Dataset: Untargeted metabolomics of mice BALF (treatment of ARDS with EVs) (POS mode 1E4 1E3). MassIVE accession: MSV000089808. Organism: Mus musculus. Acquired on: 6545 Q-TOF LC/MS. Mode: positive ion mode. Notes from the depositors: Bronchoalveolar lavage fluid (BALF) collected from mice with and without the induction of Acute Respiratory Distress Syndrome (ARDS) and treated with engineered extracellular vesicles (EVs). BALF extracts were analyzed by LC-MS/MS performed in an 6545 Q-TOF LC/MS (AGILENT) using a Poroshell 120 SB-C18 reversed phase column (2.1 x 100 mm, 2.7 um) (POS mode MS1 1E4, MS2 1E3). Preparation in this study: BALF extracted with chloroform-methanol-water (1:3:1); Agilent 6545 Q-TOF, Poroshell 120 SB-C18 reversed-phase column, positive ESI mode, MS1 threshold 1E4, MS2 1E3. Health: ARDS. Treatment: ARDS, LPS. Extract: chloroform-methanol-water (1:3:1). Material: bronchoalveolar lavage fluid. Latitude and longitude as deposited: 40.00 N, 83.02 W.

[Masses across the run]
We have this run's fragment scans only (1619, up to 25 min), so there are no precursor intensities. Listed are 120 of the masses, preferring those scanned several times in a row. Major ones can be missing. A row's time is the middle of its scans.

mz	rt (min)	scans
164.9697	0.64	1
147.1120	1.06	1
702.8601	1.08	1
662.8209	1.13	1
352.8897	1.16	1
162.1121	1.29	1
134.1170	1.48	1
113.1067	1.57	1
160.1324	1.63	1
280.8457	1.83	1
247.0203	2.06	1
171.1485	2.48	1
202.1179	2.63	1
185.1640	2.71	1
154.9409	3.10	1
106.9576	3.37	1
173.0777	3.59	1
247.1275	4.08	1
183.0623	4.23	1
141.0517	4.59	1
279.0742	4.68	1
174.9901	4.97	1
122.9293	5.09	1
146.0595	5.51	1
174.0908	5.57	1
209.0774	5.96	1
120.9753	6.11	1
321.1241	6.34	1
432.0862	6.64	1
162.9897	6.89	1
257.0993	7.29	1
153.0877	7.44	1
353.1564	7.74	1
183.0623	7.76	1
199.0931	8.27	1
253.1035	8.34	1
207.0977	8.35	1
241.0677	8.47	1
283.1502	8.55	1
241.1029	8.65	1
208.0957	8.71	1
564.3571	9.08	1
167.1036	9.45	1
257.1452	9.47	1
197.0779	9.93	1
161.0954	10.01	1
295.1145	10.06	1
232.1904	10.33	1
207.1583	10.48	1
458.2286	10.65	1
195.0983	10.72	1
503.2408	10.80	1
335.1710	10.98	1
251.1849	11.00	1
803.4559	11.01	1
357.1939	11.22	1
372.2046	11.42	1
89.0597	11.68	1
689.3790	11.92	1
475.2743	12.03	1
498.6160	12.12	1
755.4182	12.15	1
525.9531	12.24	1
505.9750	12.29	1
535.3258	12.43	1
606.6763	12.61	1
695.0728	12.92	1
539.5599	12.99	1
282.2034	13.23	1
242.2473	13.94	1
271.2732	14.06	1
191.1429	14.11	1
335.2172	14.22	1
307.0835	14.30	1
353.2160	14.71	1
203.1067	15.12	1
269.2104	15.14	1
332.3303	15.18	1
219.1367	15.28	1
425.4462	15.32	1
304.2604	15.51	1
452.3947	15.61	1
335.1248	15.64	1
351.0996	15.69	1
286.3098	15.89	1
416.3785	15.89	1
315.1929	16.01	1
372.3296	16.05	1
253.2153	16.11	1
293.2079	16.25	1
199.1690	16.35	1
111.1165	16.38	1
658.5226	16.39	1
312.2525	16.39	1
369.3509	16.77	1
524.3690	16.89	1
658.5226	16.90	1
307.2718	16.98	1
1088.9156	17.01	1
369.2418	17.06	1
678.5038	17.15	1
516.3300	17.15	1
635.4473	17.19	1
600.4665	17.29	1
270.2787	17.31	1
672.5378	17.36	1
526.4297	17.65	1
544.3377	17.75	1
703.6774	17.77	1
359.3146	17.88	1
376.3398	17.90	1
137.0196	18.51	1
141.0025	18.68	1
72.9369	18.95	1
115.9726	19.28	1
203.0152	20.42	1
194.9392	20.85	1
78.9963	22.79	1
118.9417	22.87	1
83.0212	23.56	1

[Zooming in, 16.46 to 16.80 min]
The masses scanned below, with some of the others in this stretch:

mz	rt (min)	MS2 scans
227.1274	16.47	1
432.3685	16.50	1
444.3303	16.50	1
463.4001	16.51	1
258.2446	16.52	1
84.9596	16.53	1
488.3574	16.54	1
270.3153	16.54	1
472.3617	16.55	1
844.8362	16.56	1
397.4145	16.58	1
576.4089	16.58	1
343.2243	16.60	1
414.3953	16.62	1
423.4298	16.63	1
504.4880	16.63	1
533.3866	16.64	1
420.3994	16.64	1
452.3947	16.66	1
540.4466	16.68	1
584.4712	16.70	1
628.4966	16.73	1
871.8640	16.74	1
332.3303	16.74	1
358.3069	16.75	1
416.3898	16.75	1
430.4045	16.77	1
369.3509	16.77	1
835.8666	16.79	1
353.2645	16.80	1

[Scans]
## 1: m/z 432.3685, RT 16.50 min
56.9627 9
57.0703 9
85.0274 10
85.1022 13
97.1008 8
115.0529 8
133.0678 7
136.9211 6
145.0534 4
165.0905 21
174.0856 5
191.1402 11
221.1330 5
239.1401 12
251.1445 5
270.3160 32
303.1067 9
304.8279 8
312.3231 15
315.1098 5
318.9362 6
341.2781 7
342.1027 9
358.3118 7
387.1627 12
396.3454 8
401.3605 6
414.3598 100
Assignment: Tentative composition C24H50NO5+. A better scan would help confirm this.

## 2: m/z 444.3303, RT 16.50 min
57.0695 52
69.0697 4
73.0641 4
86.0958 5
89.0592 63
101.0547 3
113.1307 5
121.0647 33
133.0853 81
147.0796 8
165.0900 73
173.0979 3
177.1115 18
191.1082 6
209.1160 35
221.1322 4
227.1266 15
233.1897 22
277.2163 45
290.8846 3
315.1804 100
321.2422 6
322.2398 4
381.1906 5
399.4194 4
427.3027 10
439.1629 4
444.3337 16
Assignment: Likely CC(C)(C)CC(C)(C)c1ccc(OCCOCCOCCOCCOCCO)cc1 (C24H42O6, [M+NH4]+). Estimated probability 0.76.
Possible structures for C24H42O6 [M+NH4]+ (probability): CC(C)(C)CC(C)(C)c1ccc(OCCOCCOCCOCCOCCO)cc1 76% | something else 24%
Peak formulas, by exact mass: m/z 57.0695 C4H9+ | m/z 73.0641 C4H9O+ | m/z 113.1307 C8H17+ | m/z 121.0647 C8H9O+ | m/z 147.0796 C10H11O+ | m/z 165.0900 C10H13O2+ | m/z 209.1160 C12H17O3+ | m/z 227.1266 C12H19O4+ | m/z 233.1897 C16H25O+ | m/z 315.1804 C16H27O6+ | m/z 427.3027 C24H43O6+ loss of NH3 | m/z 444.3337 precursor

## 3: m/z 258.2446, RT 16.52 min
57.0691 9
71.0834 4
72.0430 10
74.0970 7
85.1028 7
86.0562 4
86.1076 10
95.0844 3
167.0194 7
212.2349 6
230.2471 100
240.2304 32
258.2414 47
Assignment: No confident formula. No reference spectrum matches.

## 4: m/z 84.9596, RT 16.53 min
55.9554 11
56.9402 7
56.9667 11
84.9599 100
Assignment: Reads as inorganic or metal-containing ion. Estimated probability 0.80.

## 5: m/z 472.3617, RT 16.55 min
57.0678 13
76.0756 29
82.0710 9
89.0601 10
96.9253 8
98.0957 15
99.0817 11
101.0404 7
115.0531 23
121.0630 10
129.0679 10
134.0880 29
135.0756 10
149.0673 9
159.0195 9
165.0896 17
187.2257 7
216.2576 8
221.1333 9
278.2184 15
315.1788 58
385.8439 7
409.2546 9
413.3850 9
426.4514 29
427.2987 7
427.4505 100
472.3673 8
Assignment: Tentative composition C26H50NO6+. The call may need more than this one scan. Much of the strong signal is not assigned to this ion.

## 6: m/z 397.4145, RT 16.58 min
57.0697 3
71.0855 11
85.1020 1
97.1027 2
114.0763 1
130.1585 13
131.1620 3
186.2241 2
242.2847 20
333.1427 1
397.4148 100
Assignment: No confident formula. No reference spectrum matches.

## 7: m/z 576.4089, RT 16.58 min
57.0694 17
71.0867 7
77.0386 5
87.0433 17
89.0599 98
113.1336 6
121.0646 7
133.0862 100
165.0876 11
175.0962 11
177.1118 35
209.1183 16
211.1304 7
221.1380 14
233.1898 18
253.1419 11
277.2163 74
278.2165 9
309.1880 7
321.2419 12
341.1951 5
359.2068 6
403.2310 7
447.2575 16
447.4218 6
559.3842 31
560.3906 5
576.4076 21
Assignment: [M+NH4]+ of C30H54O9; best candidate, uncertain: Anapoe-X-114, CC(C)(C)CC(C)(C)c1ccc(OCCOCCOCCOCCOCCOCCOCCOCCO)cc1. Estimated probability 0.52.
Possible structures for C30H54O9 [M+NH4]+ (probability): Anapoe-X-114, CC(C)(C)CC(C)(C)c1ccc(OCCOCCOCCOCCOCCOCCOCCOCCO)cc1 52% | CCCCCCCCc1ccc(OCCOCCOCCOCCOCCOCCOCCOCCO)cc1 11% | something else 37%
Peak formulas, by exact mass: m/z 57.0694 C4H9+ | m/z 77.0386 C6H5+ | m/z 87.0433 C4H7O2+ | m/z 89.0599 C4H9O2+ | m/z 121.0646 C8H9O+ | m/z 133.0862 C6H13O3+ | m/z 175.0962 C8H15O4+ | m/z 177.1118 C8H17O4+ | m/z 209.1183 C15H15N+• | m/z 211.1304 C12H19O3+ | m/z 221.1380 C10H21O5+ | m/z 233.1898 C16H25O+ | m/z 253.1419 C14H21O4+ | m/z 277.2163 C18H29O2+ | m/z 309.1880 C14H29O7+ | m/z 359.2068 C18H31O7+ | m/z 403.2310 C20H35O8+ | m/z 447.2575 C22H39O9+ | m/z 559.3842 C30H55O9+ loss of NH3 | m/z 576.4076 precursor

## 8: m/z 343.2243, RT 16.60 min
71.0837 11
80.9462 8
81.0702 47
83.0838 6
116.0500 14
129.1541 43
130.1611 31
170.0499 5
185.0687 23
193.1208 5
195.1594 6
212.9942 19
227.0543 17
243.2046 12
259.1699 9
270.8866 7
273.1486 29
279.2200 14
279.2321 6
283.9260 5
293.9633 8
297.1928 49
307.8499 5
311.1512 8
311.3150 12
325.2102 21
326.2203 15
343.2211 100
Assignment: No confident formula. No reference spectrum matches.

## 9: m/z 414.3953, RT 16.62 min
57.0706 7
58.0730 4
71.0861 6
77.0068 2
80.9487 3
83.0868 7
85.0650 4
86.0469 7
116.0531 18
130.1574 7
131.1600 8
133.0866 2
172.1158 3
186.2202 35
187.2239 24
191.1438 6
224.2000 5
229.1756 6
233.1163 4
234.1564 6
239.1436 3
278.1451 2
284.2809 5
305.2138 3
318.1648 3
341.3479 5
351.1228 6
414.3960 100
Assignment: No confident formula. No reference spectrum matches.

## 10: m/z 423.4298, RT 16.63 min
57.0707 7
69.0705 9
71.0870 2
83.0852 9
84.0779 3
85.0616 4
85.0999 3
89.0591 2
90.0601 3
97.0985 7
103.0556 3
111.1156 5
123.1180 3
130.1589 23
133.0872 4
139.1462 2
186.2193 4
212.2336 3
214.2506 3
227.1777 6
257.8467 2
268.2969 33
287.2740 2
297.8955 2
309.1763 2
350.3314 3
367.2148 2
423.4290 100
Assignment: Tentative composition C27H55N2O+. Estimated probability 0.53.
Peak formulas, by exact mass: m/z 57.0707 C4H9+ | m/z 69.0705 C5H9+ | m/z 83.0852 C6H11+ | m/z 85.0999 C6H13+ | m/z 111.1156 C8H15+ | m/z 130.1589 C8H20N+ | m/z 139.1462 C10H19+ | m/z 186.2193 C12H28N+ | m/z 214.2506 C14H32N+ | m/z 268.2969 C18H38N+ | m/z 423.4290 precursor

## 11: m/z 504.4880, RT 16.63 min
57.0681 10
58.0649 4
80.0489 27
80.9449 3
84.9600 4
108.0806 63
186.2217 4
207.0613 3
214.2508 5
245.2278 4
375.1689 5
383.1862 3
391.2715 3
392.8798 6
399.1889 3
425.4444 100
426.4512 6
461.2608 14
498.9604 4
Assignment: No confident formula. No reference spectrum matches.

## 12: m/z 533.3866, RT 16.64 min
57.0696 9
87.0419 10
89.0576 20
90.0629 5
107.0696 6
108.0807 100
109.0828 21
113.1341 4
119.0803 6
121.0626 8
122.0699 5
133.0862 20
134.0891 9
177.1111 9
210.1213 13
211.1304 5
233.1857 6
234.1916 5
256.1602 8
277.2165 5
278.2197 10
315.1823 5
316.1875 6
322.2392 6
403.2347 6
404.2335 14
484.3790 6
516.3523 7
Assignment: No confident formula. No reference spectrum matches.

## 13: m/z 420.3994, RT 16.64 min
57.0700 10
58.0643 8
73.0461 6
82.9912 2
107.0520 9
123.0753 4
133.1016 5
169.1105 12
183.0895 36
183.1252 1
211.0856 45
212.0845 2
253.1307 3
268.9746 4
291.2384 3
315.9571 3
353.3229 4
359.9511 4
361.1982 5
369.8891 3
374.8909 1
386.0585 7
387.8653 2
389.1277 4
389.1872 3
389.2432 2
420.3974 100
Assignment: No confident formula. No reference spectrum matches.

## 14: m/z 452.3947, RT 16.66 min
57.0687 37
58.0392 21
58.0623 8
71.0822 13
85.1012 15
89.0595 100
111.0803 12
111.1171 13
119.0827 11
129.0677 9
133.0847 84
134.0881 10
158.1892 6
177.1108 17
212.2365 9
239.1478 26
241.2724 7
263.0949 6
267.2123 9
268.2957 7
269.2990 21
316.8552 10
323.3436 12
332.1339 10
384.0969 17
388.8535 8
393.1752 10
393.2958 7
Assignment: C24H54NO6+; most likely C24H50O6 as [M+NH4]+. No structure assigned. Estimated probability 0.88. Likely class: Organooxygen compounds. A better scan would help confirm this.
Possible structures for C24H50O6 [M+NH4]+ (probability): CCCCCCCCCCCCCCOCCOCCOCCOCCOCCO 44% | something else 56%
Peak formulas, by exact mass: m/z 57.0687 C4H9+ | m/z 85.1012 C6H13+ | m/z 111.0803 C7H11O+ | m/z 111.1171 C8H15+ | m/z 158.1892 C10H24N+ | m/z 212.2365 C14H30N+ | m/z 239.1478 C10H23O6+

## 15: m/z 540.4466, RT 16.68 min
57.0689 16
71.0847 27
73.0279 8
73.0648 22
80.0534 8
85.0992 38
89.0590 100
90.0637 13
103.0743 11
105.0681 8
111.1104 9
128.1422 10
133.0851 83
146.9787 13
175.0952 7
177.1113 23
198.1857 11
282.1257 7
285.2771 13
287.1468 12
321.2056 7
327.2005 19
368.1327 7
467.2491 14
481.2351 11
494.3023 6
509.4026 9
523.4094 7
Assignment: C28H62NO8+; most likely C28H58O8 as [M+NH4]+. No structure assigned. Estimated probability 0.74.
Possible structures for C28H58O8 [M+NH4]+ (probability): CCCCCCCCCCCCCCOCCOCCOCCOCCOCCOCCOCCO 39% | CCCCCCCCOCCOCCOCCOCCOCCOCCOCCOCCCCCC 14% | CCCCCCCOCCOCCOCCOCCOCCOCCOCCOCCCCCCC 4% | something else 43%
Peak formulas, by exact mass: m/z 57.0689 C4H9+ | m/z 71.0847 C5H11+ | m/z 73.0279 C3H5O2+ | m/z 73.0648 C4H9O+ | m/z 103.0743 C5H11O2+ | m/z 175.0952 C8H15O4+ | m/z 285.2771 C18H37O2+ | m/z 327.2005 C14H31O8+ | m/z 509.4026 C27H57O8+ loss of CH5N

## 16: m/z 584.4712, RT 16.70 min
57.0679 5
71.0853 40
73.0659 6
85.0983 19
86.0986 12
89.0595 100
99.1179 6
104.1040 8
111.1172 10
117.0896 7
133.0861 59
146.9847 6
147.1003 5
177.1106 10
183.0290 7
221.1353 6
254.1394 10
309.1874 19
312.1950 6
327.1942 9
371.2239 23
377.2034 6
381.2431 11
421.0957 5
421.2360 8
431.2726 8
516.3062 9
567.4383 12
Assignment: [M+NH4]+ of C30H62O9; a weak lead is CCCCCCCCCCCCCCOCCOCCOCCOCCOCCOCCOCCOCCO or something close to it. Estimated probability 0.65. Likely class: Organooxygen compounds.
Peak formulas, by exact mass: m/z 71.0853 C5H11+ | m/z 89.0595 C4H9O2+ | m/z 111.1172 C8H15+ | m/z 117.0896 C6H13O2+ | m/z 133.0861 C6H13O3+ | m/z 147.1003 C7H15O3+ | m/z 177.1106 C8H17O4+ | m/z 309.1874 C14H29O7+ | m/z 371.2239 C16H35O9+

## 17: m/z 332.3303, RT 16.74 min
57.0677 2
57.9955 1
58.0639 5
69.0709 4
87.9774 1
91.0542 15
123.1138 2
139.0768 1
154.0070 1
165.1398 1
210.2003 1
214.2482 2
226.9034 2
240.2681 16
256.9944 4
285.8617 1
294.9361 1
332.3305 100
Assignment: [M]+ of C23H42N; probably Benzyl-dimethyl-tetradecylammonium, CCCCCCCCCCCCCC[N+](C)(C)Cc1ccccc1 or a near isomer. Estimated probability 0.86. Likely class: Benzene and substituted derivatives. A better scan would help confirm this.
Possible structures for C23H42N [M]+ (probability): Benzyl-dimethyl-tetradecylammonium, CCCCCCCCCCCCCC[N+](C)(C)Cc1ccccc1 42% | something else 58%
Peak formulas, by exact mass: m/z 58.0639 C3H8N+ | m/z 91.0542 C7H7+ | m/z 240.2681 C16H34N+ loss of C7H8 | m/z 332.3305 precursor

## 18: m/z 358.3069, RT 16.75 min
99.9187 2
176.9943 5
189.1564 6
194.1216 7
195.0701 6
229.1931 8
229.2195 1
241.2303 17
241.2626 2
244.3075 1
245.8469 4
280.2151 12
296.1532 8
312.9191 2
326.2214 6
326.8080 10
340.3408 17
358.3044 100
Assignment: Tentative composition C22H41NNaO+. Another ion of the same compound would help confirm this.

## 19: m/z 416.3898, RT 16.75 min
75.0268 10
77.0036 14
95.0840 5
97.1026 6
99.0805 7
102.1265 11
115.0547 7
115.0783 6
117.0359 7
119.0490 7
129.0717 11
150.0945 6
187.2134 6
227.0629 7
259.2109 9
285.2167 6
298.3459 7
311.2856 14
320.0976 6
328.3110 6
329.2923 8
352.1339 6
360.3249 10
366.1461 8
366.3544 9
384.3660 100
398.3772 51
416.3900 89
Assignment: Tentative composition C25H54NOS+. Estimated probability 0.53.
Possible structures for C25H54NOS [M]+ (probability): didecyl-(3-methoxysulfanylpropyl)-methylazanium, CCCCCCCCCC[N+](C)(CCCCCCCCCC)CCCSOC 15% | something else 85%
Peak formulas, by exact mass: m/z 75.0268 C3H7S+ | m/z 95.0840 C7H11+ | m/z 99.0805 C6H11O+ | m/z 102.1265 C6H16N+ | m/z 117.0359 C5H9OS+ | m/z 129.0717 C7H13S+ | m/z 150.0945 C6H16NOS+ | m/z 298.3459 C20H44N+ | m/z 360.3249 C21H46NOS+ loss of C4H8 | m/z 384.3660 C24H50NS+ loss of CH4O | m/z 398.3772 C25H52NS+ loss of H2O | m/z 416.3900 precursor

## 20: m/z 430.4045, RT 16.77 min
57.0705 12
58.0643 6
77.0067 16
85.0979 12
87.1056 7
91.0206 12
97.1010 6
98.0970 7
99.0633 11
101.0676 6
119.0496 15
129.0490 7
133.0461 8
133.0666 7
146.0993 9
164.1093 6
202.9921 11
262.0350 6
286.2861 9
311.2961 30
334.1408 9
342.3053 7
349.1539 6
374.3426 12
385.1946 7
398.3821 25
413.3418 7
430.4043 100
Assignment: Neutral losses: C4H8 to 374.3426. No confident formula. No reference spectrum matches.

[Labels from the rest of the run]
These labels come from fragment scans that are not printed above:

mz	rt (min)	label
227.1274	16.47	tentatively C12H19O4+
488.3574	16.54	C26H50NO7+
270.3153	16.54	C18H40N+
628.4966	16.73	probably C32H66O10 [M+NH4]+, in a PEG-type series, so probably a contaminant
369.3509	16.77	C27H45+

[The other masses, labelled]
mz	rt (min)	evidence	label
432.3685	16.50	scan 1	tentatively C24H50NO5+
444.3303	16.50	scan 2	likely CC(C)(C)CC(C)(C)c1ccc(OCCOCCOCCOCCOCCO)cc1, C24H42O6 [M+NH4]+, usually a lab contaminant
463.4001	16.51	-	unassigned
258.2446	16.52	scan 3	unassigned
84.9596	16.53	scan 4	probably an inorganic or metal-containing ion
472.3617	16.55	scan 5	tentatively C26H50NO6+ (the spectrum may be mixed)
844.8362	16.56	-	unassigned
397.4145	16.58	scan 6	unassigned
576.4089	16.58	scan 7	tentatively Anapoe-X-114, C30H54O9 [M+NH4]+, usually a lab contaminant
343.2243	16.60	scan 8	unassigned
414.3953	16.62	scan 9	unassigned
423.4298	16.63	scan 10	tentatively C27H55N2O+
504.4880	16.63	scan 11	unassigned
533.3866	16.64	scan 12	unassigned
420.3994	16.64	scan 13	unassigned
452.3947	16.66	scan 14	probably C24H50O6 [M+NH4]+, in a PEG-type series, so probably a contaminant
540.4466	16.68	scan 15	probably C28H58O8 [M+NH4]+, in a PEG-type series, so probably a contaminant
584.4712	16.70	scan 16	tentatively CCCCCCCCCCCCCCOCCOCCOCCOCCOCCOCCOCCOCCO or an isomer, C30H62O9 [M+NH4]+, usually a lab contaminant
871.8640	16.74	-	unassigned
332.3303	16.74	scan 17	likely Benzyl-dimethyl-tetradecylammonium or an isomer, C23H42N [M]+, usually a lab contaminant
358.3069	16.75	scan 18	tentatively C22H41NNaO+
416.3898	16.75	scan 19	tentatively C25H54NOS+
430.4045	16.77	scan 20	unassigned
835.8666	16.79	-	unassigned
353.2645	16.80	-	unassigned